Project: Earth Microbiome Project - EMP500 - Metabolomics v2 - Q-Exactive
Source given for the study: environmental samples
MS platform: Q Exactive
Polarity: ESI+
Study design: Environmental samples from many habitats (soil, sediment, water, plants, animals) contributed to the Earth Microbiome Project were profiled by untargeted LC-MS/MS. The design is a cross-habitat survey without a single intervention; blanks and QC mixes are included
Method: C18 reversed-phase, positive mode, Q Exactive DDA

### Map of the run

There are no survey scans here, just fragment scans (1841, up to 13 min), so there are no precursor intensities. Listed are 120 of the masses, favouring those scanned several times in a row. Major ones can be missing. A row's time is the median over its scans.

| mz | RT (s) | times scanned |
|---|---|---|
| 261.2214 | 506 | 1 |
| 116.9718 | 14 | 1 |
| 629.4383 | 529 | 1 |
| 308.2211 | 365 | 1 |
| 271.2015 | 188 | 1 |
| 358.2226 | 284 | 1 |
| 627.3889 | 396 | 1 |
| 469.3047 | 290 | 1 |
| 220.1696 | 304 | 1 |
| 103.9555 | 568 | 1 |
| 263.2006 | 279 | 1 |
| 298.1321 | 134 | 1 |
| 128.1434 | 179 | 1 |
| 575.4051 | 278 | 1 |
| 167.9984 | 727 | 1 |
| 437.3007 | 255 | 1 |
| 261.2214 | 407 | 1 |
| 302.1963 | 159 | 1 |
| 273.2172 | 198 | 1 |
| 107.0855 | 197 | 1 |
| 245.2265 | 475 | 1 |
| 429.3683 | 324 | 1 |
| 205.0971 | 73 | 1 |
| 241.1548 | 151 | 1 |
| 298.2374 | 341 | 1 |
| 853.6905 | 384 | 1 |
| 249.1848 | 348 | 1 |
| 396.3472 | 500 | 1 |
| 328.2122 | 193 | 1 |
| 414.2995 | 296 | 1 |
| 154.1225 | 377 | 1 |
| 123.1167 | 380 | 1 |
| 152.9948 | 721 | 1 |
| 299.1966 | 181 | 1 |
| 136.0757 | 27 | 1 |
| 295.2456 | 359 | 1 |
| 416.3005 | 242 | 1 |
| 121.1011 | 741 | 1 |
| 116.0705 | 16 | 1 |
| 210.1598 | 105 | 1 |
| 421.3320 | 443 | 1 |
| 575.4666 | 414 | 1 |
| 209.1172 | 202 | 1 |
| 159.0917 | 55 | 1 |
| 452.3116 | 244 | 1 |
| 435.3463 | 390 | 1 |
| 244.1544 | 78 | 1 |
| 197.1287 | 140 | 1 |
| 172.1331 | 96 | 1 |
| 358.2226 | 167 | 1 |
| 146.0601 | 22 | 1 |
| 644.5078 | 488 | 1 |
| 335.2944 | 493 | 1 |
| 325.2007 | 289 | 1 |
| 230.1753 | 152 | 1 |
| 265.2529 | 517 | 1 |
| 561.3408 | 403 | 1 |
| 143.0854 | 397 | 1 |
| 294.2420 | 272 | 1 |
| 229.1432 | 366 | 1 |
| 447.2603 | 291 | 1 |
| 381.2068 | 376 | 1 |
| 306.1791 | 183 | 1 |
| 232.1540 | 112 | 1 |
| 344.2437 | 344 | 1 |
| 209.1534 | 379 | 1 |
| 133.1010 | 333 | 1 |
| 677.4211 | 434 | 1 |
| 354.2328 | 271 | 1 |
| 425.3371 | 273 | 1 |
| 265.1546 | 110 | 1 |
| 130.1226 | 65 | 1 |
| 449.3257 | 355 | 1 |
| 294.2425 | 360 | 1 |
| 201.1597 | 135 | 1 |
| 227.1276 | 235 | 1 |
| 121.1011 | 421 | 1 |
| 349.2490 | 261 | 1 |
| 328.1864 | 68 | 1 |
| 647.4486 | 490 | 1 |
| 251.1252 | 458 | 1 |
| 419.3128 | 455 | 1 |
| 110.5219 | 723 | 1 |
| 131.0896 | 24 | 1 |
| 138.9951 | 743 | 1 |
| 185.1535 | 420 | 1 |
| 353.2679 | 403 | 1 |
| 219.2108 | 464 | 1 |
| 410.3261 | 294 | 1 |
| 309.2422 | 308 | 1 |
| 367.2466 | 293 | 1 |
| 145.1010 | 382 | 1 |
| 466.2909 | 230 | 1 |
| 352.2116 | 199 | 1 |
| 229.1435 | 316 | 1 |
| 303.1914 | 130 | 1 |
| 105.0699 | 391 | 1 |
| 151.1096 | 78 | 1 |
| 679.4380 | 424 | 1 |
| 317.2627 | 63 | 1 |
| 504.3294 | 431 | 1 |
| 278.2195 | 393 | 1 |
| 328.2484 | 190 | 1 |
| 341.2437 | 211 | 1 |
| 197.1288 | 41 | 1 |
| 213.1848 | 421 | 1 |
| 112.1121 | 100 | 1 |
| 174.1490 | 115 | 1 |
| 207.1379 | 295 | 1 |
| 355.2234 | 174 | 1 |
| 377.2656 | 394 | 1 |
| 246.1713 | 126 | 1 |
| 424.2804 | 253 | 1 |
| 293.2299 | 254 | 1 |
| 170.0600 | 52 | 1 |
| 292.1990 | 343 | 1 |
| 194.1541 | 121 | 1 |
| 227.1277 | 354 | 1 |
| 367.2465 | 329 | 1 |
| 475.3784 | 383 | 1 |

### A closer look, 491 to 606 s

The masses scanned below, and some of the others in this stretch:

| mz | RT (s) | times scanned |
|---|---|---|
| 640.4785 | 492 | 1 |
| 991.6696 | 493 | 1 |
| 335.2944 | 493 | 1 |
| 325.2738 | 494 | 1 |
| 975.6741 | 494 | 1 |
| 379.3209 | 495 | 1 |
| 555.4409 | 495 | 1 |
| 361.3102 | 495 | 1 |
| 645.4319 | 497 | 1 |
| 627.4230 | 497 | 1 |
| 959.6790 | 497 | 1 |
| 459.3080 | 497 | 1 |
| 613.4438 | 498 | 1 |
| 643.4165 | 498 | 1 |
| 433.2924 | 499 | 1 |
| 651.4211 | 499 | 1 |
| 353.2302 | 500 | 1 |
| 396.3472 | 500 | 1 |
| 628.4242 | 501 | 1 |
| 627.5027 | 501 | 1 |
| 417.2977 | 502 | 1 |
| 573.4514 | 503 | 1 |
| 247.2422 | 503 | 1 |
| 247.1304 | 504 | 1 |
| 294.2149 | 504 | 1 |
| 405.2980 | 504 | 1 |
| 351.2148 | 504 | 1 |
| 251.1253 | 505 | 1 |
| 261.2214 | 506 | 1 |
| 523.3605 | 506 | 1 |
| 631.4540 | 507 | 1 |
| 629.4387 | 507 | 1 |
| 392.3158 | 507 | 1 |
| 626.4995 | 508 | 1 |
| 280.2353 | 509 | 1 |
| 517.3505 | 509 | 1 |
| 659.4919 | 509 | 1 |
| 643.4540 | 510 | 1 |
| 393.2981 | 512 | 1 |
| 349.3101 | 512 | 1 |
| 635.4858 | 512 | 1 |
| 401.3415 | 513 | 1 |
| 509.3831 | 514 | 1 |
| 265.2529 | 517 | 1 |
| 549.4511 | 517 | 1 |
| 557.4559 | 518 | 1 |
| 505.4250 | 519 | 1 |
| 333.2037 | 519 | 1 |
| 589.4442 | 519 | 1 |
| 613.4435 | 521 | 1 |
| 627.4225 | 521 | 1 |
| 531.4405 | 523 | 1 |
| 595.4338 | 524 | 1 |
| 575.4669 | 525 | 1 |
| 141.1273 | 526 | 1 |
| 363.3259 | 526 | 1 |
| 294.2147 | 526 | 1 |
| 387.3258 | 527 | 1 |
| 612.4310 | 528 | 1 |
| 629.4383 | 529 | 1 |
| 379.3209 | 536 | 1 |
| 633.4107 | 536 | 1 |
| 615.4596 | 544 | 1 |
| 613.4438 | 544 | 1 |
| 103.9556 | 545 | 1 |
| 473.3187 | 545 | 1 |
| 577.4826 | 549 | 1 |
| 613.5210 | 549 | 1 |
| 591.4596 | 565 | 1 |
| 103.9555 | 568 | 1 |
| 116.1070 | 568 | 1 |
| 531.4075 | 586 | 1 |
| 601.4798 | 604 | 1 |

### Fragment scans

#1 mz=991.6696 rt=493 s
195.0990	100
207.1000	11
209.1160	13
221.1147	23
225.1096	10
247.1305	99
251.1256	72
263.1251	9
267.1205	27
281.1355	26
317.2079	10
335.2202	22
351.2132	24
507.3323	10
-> Best ion formula, uncertain: C48H101N2O14P2+. This ion alone may not settle the call.

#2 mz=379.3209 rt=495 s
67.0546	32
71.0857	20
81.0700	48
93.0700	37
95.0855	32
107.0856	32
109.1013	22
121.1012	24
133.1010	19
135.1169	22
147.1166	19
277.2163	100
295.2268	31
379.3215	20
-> Ion formula C24H43O3+; adduct and structure open. (p = 0.99).
Assigned peaks: m/z 67.0546 C5H7+ | m/z 71.0857 C5H11+ | m/z 81.0700 C6H9+ | m/z 93.0700 C7H9+ | m/z 95.0855 C7H11+ | m/z 107.0856 C8H11+ | m/z 109.1013 C8H13+ | m/z 135.1169 C10H15+ | m/z 147.1166 C11H15+ | m/z 277.2163 C18H29O2+ | m/z 295.2268 C18H31O3+ loss of C6H12 | m/z 379.3215 C24H43O3+ (precursor)

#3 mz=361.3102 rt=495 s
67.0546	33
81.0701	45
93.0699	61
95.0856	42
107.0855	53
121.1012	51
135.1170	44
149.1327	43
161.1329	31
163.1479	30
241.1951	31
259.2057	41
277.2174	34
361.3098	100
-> Ion formula C24H41O2+; adduct and structure open. (p = 1.00).
Assigned peaks: m/z 67.0546 C5H7+ | m/z 81.0701 C6H9+ | m/z 93.0699 C7H9+ | m/z 95.0856 C7H11+ | m/z 107.0855 C8H11+ | m/z 135.1170 C10H15+ | m/z 149.1327 C11H17+ | m/z 161.1329 C12H17+ | m/z 163.1479 C12H19+ | m/z 259.2057 C18H27O+ | m/z 361.3098 C24H41O2+ (precursor)

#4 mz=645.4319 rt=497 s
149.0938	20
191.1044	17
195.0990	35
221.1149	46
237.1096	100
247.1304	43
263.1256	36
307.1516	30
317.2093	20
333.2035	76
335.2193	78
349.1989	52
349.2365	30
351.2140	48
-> Best ion formula, uncertain: C36H62NaO8+. This ion alone may not settle the call. (p = 0.62).
Assigned peaks: m/z 149.0938 C8H14NaO+ | m/z 191.1044 C10H16NaO2+ | m/z 195.0990 C9H16NaO3+ | m/z 221.1149 C11H18NaO3+ | m/z 237.1096 C11H18NaO4+ | m/z 247.1304 C13H20NaO3+ | m/z 263.1256 C13H20NaO4+ | m/z 307.1516 C15H24NaO5+ | m/z 317.2093 C18H30NaO3+ | m/z 333.2035 C18H30NaO4+ | m/z 335.2193 C18H32NaO4+ | m/z 349.1989 C18H30NaO5+ | m/z 349.2365 C21H33O4+ | m/z 351.2140 C18H32NaO5+

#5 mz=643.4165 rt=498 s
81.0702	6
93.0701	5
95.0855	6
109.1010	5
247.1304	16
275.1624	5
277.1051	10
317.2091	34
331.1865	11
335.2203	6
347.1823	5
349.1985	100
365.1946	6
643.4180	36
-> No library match. No formula scored well. Low-mass fragments fit 109.1010 C8H13+, 95.0855 C7H11+, 81.0702 C6H9+.

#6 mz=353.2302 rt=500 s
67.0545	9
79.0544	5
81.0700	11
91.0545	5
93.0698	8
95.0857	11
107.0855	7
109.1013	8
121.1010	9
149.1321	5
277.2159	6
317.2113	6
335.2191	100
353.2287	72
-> Ion C18H34NaO5+, likely [M+Na]+ of C18H34O5; structure open. (p = 0.91).
Assigned peaks: m/z 67.0545 C5H7+ | m/z 79.0544 C6H7+ | m/z 81.0700 C6H9+ | m/z 91.0545 C7H7+ | m/z 93.0698 C7H9+ | m/z 95.0857 C7H11+ | m/z 107.0855 C8H11+ | m/z 109.1013 C8H13+ | m/z 149.1321 C11H17+ | m/z 277.2159 C18H29O2+ | m/z 335.2191 C18H32NaO4+ loss of H2O | m/z 353.2287 C18H34NaO5+ (precursor)

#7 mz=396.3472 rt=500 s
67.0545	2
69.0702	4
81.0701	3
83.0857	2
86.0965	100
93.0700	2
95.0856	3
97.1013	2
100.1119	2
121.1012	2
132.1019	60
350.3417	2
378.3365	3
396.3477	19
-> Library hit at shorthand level: FA 18:1 amide of leucine | C24H45NO3 | [M+H]+.
Assigned peaks: m/z 67.0545 C5H7+ | m/z 69.0702 C5H9+ | m/z 81.0701 C6H9+ | m/z 83.0857 C6H11+ | m/z 86.0965 C5H12N+ | m/z 93.0700 C7H9+ | m/z 95.0856 C7H11+ | m/z 97.1013 C7H13+ | m/z 132.1019 C6H14NO2+ | m/z 396.3477 C24H46NO3+ (precursor)

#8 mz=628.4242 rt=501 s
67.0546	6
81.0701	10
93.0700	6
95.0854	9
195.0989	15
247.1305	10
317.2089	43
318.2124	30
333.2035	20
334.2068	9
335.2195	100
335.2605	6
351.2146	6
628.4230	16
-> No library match. No formula scored well. Low-mass fragments fit 95.0854 C7H11+, 93.0700 C7H9+, 81.0701 C6H9+, 67.0546 C5H7+.

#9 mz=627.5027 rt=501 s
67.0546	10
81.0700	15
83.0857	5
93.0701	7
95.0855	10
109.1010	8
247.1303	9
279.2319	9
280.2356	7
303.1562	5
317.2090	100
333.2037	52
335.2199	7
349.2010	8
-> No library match. No formula scored well. Low-mass fragments fit 109.1010 C8H13+, 95.0855 C7H11+, 93.0701 C7H9+, 83.0857 C6H11+, 81.0700 C6H9+, 67.0546 C5H7+.

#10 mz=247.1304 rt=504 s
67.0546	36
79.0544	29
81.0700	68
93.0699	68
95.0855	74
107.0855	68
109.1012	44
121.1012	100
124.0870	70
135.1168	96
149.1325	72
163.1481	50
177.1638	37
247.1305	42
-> Ion formula C13H20NaO3+; adduct and structure open. This ion alone may not settle the call. (p = 0.98).
Assigned peaks: m/z 67.0546 C5H7+ | m/z 79.0544 C6H7+ | m/z 81.0700 C6H9+ | m/z 93.0699 C7H9+ | m/z 95.0855 C7H11+ | m/z 107.0855 C8H11+ | m/z 109.1012 C8H13+ | m/z 135.1168 C10H15+ | m/z 149.1325 C11H17+ loss of C2H3NaO3 | m/z 163.1481 C12H19+ loss of CHNaO3 | m/z 247.1305 C13H20NaO3+ (precursor)

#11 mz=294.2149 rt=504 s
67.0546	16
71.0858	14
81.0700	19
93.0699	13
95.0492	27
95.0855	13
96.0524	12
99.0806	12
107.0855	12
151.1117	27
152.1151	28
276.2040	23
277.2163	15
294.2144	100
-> Ion formula C18H29O3+; adduct and structure open. What was isolated is the M+1 isotope of that ion. (p = 0.90)

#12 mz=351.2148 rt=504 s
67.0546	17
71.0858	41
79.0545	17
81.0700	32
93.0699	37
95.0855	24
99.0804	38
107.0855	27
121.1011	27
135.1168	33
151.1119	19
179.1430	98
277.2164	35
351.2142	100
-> Best ion formula, uncertain: C18H32NaO5+. (p = 0.57).
Assigned peaks: m/z 67.0546 C5H7+ | m/z 71.0858 C5H11+ | m/z 79.0545 C6H7+ | m/z 81.0700 C6H9+ | m/z 93.0699 C7H9+ | m/z 95.0855 C7H11+ | m/z 99.0804 C6H11O+ | m/z 107.0855 C8H11+ | m/z 135.1168 C10H15+ | m/z 151.1119 C10H15O+ | m/z 179.1430 C12H19O+ | m/z 277.2164 C18H29O2+ | m/z 351.2142 C18H32NaO5+ (precursor)

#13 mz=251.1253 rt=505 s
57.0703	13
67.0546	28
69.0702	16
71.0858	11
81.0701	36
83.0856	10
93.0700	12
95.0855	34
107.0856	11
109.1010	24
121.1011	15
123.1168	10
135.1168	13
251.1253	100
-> Ion C12H20NaO4+, likely [M+Na]+ of C12H20O4; structure open. (p = 0.88).
Assigned peaks: m/z 57.0703 C4H9+ | m/z 67.0546 C5H7+ | m/z 69.0702 C5H9+ | m/z 71.0858 C5H11+ | m/z 81.0701 C6H9+ | m/z 83.0856 C6H11+ | m/z 93.0700 C7H9+ | m/z 95.0855 C7H11+ | m/z 107.0856 C8H11+ | m/z 109.1010 C8H13+ | m/z 123.1168 C9H15+ | m/z 135.1168 C10H15+ | m/z 251.1253 C12H20NaO4+ (precursor)

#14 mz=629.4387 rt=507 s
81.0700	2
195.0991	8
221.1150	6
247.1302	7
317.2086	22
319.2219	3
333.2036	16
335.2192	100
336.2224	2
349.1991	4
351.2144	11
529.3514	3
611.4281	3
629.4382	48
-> Ion C36H62NaO7+, likely [M+Na]+ of C36H62O7; structure open. (p = 0.94).
Structure candidates for C36H62O7 [M+Na]+, most likely first: 0.09 CCCCCC1OC1CC=CCCCCCCCC(=O)OOC(=O)CCCCCCCC1OC1CC1OC1CCCCC (in silico) | 0.07 CCCCCC1OC1CC=CCCCCCCCC(=O)OOOC(=O)CCCCCCCC=CCC1OC1CCCCC (in silico) | 0.84 not listed
Assigned peaks: m/z 195.0991 C9H16NaO3+ | m/z 221.1150 C11H18NaO3+ | m/z 247.1302 C13H20NaO3+ | m/z 317.2086 C18H30NaO3+ | m/z 333.2036 C18H30NaO4+ | m/z 335.2192 C18H32NaO4+ | m/z 351.2144 C18H32NaO5+ | m/z 629.4382 C36H62NaO7+ (precursor)

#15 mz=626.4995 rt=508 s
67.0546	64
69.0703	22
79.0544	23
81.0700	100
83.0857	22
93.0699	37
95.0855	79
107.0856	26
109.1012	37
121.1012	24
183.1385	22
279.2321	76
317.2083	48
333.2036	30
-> Ion C36H68NO7+, likely [M+NH4]+ of C36H64O7; structure open. (p = 0.92). Likely class: Fatty Acyls.
Assigned peaks: m/z 67.0546 C5H7+ | m/z 69.0703 C5H9+ | m/z 79.0544 C6H7+ | m/z 81.0700 C6H9+ | m/z 83.0857 C6H11+ | m/z 93.0699 C7H9+ | m/z 95.0855 C7H11+ | m/z 107.0856 C8H11+ | m/z 109.1012 C8H13+ | m/z 183.1385 C11H19O2+ | m/z 279.2321 C18H31O2+

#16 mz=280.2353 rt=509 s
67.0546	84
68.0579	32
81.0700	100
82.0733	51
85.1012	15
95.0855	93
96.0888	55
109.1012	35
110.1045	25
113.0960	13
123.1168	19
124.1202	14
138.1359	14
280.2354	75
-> Ion formula C18H31O2+; adduct and structure open. (p = 0.98) Likely class: Fatty Acyls. What was isolated is the M+1 isotope of that ion.

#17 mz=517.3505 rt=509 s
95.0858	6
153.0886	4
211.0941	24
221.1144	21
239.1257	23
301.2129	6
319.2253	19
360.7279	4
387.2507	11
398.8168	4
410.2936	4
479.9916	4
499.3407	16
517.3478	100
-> Ion C29H50NaO6+, likely [M+Na]+ of C29H50O6; structure open. (p = 0.94).
Assigned peaks: m/z 95.0858 C7H11+ | m/z 153.0886 C7H14NaO2+ | m/z 211.0941 C9H16NaO4+ | m/z 221.1144 C11H18NaO3+ | m/z 239.1257 C11H20NaO4+ | m/z 301.2129 C18H30NaO2+ | m/z 319.2253 C18H32NaO3+ | m/z 387.2507 C22H36NaO4+ | m/z 499.3407 C29H48NaO5+ loss of H2O | m/z 517.3478 C29H50NaO6+ (precursor)

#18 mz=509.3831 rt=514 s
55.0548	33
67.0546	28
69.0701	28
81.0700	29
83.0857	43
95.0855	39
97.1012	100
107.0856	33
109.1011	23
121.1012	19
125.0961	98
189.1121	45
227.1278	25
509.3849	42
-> Best ion formula, uncertain: C30H53O6+. (p = 0.59).
Assigned peaks: m/z 55.0548 C4H7+ | m/z 67.0546 C5H7+ | m/z 69.0701 C5H9+ | m/z 81.0700 C6H9+ | m/z 83.0857 C6H11+ | m/z 95.0855 C7H11+ | m/z 97.1012 C7H13+ | m/z 107.0856 C8H11+ | m/z 109.1011 C8H13+ | m/z 125.0961 C8H13O+ | m/z 189.1121 C9H17O4+ | m/z 227.1278 C12H19O4+ | m/z 509.3849 C30H53O6+ (precursor)

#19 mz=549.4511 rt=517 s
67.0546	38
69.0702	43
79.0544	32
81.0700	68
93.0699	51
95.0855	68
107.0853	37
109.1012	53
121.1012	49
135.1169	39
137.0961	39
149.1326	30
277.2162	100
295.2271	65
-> The ion is best explained as C34H61O5+.
Assigned peaks: m/z 67.0546 C5H7+ | m/z 69.0702 C5H9+ | m/z 79.0544 C6H7+ | m/z 81.0700 C6H9+ | m/z 93.0699 C7H9+ | m/z 95.0855 C7H11+ | m/z 107.0853 C8H11+ | m/z 109.1012 C8H13+ | m/z 135.1169 C10H15+ | m/z 137.0961 C9H13O+ | m/z 149.1326 C11H17+ | m/z 277.2162 C18H29O2+ | m/z 295.2271 C18H31O3+

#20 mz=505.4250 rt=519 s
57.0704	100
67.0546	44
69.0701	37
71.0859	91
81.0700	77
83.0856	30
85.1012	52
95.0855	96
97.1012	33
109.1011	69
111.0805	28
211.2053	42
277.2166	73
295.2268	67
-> Best ion formula, uncertain: C32H57O4+. (p = 0.56).
Assigned peaks: m/z 57.0704 C4H9+ | m/z 67.0546 C5H7+ | m/z 69.0701 C5H9+ | m/z 71.0859 C5H11+ | m/z 81.0700 C6H9+ | m/z 83.0856 C6H11+ | m/z 85.1012 C6H13+ | m/z 95.0855 C7H11+ | m/z 97.1012 C7H13+ | m/z 109.1011 C8H13+ | m/z 111.0805 C7H11O+ | m/z 211.2053 C14H27O+ | m/z 277.2166 C18H29O2+ | m/z 295.2268 C18H31O3+

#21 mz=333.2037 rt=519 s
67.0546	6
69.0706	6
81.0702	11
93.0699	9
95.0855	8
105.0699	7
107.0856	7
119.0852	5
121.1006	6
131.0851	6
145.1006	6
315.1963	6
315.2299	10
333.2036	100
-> Best ion formula, uncertain: C18H30NaO4+. (p = 0.55).
Structure candidates for C18H30O4 [M+Na]+, most likely first: 0.10 Sterebin A, CC(=O)C=CC1C(C)(O)C(O)C(O)C2C(C)(C)CCCC21C | 0.90 not listed
Assigned peaks: m/z 67.0546 C5H7+ | m/z 69.0706 C5H9+ | m/z 81.0702 C6H9+ | m/z 93.0699 C7H9+ | m/z 95.0855 C7H11+ | m/z 105.0699 C8H9+ | m/z 107.0856 C8H11+ | m/z 119.0852 C9H11+ | m/z 131.0851 C10H11+ | m/z 145.1006 C11H13+ | m/z 333.2036 C18H30NaO4+ (precursor)

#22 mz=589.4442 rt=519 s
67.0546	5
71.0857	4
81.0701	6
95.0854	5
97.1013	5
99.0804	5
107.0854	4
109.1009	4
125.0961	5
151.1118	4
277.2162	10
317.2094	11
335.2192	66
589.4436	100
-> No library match. Formula candidates: C34H62NaO6+ 0.22. Low-mass fragments fit 151.1118 C10H15O+, 125.0961 C8H13O+, 109.1009 C8H13+, 107.0854 C8H11+, 99.0804 C6H11O+, 97.1013 C7H13+, 95.0854 C7H11+, 81.0701 C6H9+, 71.0857 C5H11+, 67.0546 C5H7+.

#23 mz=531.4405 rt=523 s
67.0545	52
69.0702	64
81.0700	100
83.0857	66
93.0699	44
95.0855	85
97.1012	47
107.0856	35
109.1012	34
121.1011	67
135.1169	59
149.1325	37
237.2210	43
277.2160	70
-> Best ion formula, uncertain: C34H59O4+. (p = 0.62).
Assigned peaks: m/z 67.0545 C5H7+ | m/z 69.0702 C5H9+ | m/z 81.0700 C6H9+ | m/z 83.0857 C6H11+ | m/z 93.0699 C7H9+ | m/z 95.0855 C7H11+ | m/z 97.1012 C7H13+ | m/z 107.0856 C8H11+ | m/z 109.1012 C8H13+ | m/z 135.1169 C10H15+ | m/z 149.1325 C11H17+ | m/z 237.2210 C16H29O+ | m/z 277.2160 C18H29O2+

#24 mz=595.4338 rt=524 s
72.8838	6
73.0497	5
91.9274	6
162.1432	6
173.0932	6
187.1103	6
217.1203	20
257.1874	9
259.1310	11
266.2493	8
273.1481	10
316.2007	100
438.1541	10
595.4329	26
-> Best ion formula, uncertain: C36H60NaO5+. This ion alone may not settle the call. (p = 0.68).
Assigned peaks: m/z 173.0932 C10H14NaO+ | m/z 217.1203 C12H18NaO2+ | m/z 257.1874 C16H26NaO+ | m/z 259.1310 C14H20NaO3+ | m/z 273.1481 C17H21O3+ | m/z 316.2007 C18H29NaO3+• | m/z 595.4329 C36H60NaO5+ (precursor)

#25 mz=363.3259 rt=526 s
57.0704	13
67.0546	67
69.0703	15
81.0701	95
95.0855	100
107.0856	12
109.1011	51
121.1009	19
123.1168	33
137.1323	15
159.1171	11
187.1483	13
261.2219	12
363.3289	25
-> Ion formula C24H43O2+; adduct and structure open. (p = 1.00). Likely class: Fatty Acyls.
Assigned peaks: m/z 57.0704 C4H9+ | m/z 67.0546 C5H7+ | m/z 69.0703 C5H9+ | m/z 81.0701 C6H9+ | m/z 95.0855 C7H11+ | m/z 107.0856 C8H11+ | m/z 109.1011 C8H13+ | m/z 123.1168 C9H15+ | m/z 137.1323 C10H17+ | m/z 159.1171 C12H15+ | m/z 187.1483 C14H19+ | m/z 261.2219 C18H29O+ | m/z 363.3289 C24H43O2+ (precursor)

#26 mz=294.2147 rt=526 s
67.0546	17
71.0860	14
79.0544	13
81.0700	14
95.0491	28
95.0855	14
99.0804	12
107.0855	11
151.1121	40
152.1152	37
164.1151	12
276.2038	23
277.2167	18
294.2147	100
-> Ion formula C18H29O3+; adduct and structure open. What was isolated is the M+1 isotope of that ion. (p = 0.95)

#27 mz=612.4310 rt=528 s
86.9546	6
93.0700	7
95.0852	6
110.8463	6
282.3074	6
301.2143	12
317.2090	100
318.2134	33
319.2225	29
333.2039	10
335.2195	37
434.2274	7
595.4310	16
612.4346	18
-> Best ion formula, uncertain: C36H60NaO6+. What was isolated is the M+1 isotope of that ion. (p = 0.75)

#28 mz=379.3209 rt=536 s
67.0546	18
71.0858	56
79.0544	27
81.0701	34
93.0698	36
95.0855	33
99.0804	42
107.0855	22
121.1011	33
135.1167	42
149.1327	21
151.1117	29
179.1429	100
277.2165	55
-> Ion formula C24H43O3+; adduct and structure open. (p = 0.99).
Assigned peaks: m/z 67.0546 C5H7+ | m/z 71.0858 C5H11+ | m/z 79.0544 C6H7+ | m/z 81.0701 C6H9+ | m/z 93.0698 C7H9+ | m/z 95.0855 C7H11+ | m/z 99.0804 C6H11O+ | m/z 107.0855 C8H11+ | m/z 135.1167 C10H15+ | m/z 149.1327 C11H17+ | m/z 151.1117 C10H15O+ | m/z 179.1429 C12H19O+ | m/z 277.2165 C18H29O2+

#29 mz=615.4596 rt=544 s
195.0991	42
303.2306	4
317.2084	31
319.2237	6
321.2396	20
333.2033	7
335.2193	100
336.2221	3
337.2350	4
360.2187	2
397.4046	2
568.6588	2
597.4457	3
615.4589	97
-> Ion C36H64NaO6+, likely [M+Na]+ of C36H64O6; structure open. (p = 0.95).
Assigned peaks: m/z 195.0991 C9H16NaO3+ | m/z 317.2084 C18H30NaO3+ | m/z 319.2237 C18H32NaO3+ | m/z 321.2396 C18H34NaO3+ | m/z 333.2033 C18H30NaO4+ | m/z 335.2193 C18H32NaO4+ | m/z 615.4589 C36H64NaO6+ (precursor)

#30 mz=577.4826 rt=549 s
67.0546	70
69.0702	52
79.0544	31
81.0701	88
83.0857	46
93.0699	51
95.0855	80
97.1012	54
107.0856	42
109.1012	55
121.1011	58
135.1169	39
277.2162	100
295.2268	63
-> Best ion formula, uncertain: C36H65O5+. (p = 0.56).
Assigned peaks: m/z 67.0546 C5H7+ | m/z 69.0702 C5H9+ | m/z 79.0544 C6H7+ | m/z 81.0701 C6H9+ | m/z 83.0857 C6H11+ | m/z 93.0699 C7H9+ | m/z 95.0855 C7H11+ | m/z 97.1012 C7H13+ | m/z 107.0856 C8H11+ | m/z 109.1012 C8H13+ | m/z 135.1169 C10H15+ | m/z 277.2162 C18H29O2+ | m/z 295.2268 C18H31O3+

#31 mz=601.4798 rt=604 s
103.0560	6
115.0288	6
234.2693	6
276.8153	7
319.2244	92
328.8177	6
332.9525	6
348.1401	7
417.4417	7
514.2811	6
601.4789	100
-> Best ion formula, uncertain: C36H66NaO5+.
Assigned peaks: m/z 319.2244 C18H32NaO3+ | m/z 601.4789 C36H66NaO5+ (precursor)

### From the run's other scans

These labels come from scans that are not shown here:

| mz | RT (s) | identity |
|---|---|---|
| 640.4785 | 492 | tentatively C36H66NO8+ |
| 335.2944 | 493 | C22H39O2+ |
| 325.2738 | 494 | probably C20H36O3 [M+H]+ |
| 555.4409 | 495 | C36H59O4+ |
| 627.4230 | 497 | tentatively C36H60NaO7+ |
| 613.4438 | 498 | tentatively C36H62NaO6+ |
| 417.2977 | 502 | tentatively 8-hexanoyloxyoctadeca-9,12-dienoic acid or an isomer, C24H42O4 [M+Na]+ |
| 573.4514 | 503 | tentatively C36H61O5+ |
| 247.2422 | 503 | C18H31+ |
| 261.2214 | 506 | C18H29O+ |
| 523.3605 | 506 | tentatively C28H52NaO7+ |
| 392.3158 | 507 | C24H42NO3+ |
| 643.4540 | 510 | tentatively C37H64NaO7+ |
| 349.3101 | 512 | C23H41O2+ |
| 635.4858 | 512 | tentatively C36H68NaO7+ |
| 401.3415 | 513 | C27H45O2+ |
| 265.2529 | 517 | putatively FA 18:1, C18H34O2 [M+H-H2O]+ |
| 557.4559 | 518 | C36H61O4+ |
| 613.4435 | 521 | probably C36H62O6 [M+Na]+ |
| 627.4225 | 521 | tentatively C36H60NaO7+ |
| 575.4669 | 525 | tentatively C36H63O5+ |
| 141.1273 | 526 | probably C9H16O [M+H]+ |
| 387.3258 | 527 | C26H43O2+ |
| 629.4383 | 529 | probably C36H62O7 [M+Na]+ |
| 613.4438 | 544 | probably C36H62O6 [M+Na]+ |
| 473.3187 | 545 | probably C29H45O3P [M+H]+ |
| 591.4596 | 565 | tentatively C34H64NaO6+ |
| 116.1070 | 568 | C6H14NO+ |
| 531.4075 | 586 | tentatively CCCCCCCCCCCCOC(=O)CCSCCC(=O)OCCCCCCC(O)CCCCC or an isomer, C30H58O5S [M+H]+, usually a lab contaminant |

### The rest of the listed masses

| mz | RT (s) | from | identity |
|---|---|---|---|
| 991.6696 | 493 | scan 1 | tentatively C48H101N2O14P2+ |
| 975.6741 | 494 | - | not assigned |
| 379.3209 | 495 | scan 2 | C24H43O3+ |
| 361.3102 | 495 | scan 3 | C24H41O2+ |
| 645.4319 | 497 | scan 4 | tentatively C36H62NaO8+ |
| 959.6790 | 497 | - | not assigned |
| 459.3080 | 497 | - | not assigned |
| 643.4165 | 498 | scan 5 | not assigned |
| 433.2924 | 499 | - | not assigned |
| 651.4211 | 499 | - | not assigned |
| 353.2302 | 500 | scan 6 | probably C18H34O5 [M+Na]+ |
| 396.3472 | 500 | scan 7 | putatively FA 18:1 amide of leucine, C24H45NO3 [M+H]+ |
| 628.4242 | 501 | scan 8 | not assigned |
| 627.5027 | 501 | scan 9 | not assigned |
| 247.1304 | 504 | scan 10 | probably C13H20NaO3+ |
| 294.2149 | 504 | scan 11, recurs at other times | perhaps an isotope peak of C18H29O3+ (perhaps background, or a peak's tail) |
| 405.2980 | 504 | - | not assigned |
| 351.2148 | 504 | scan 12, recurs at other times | tentatively C18H32NaO5+ (perhaps background, or a peak's tail) |
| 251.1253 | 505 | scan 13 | probably C12H20O4 [M+Na]+ |
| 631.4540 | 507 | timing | probably [M+Na]+ of the molecule that gives 626.4995 (C36H64O7) |
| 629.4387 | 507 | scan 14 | probably C36H62O7 [M+Na]+ |
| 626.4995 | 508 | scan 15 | probably C36H64O7 [M+NH4]+ |
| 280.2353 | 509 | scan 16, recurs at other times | perhaps an isotope peak of C18H31O2+ (perhaps background, or a peak's tail) |
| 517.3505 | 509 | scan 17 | probably C29H50O6 [M+Na]+ |
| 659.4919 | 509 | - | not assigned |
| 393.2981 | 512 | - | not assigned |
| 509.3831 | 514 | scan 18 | tentatively C30H53O6+ |
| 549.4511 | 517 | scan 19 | C34H61O5+ |
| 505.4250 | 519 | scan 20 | tentatively C32H57O4+ |
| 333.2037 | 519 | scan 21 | tentatively C18H30NaO4+ |
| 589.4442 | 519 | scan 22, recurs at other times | not assigned (perhaps background, or a peak's tail) |
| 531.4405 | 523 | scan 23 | tentatively C34H59O4+ |
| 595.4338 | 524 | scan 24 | tentatively C36H60NaO5+ |
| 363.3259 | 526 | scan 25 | C24H43O2+ |
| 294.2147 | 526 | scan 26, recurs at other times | perhaps an isotope peak of C18H29O3+ (perhaps background, or a peak's tail) |
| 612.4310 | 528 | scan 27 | perhaps an isotope peak of C36H60NaO6+ |
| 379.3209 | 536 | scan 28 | C24H43O3+ |
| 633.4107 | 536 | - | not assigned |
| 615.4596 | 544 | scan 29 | probably C36H64O6 [M+Na]+ |
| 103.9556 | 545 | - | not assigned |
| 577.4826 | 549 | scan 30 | tentatively C36H65O5+ |
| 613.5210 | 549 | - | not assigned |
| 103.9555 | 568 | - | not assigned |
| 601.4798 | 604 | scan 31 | tentatively C36H66NaO5+ |

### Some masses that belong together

- At 508 s, 2 masses probably come from one molecule, C36H64O7: 626.4995 [M+NH4]+ and 631.4540 [M+Na]+.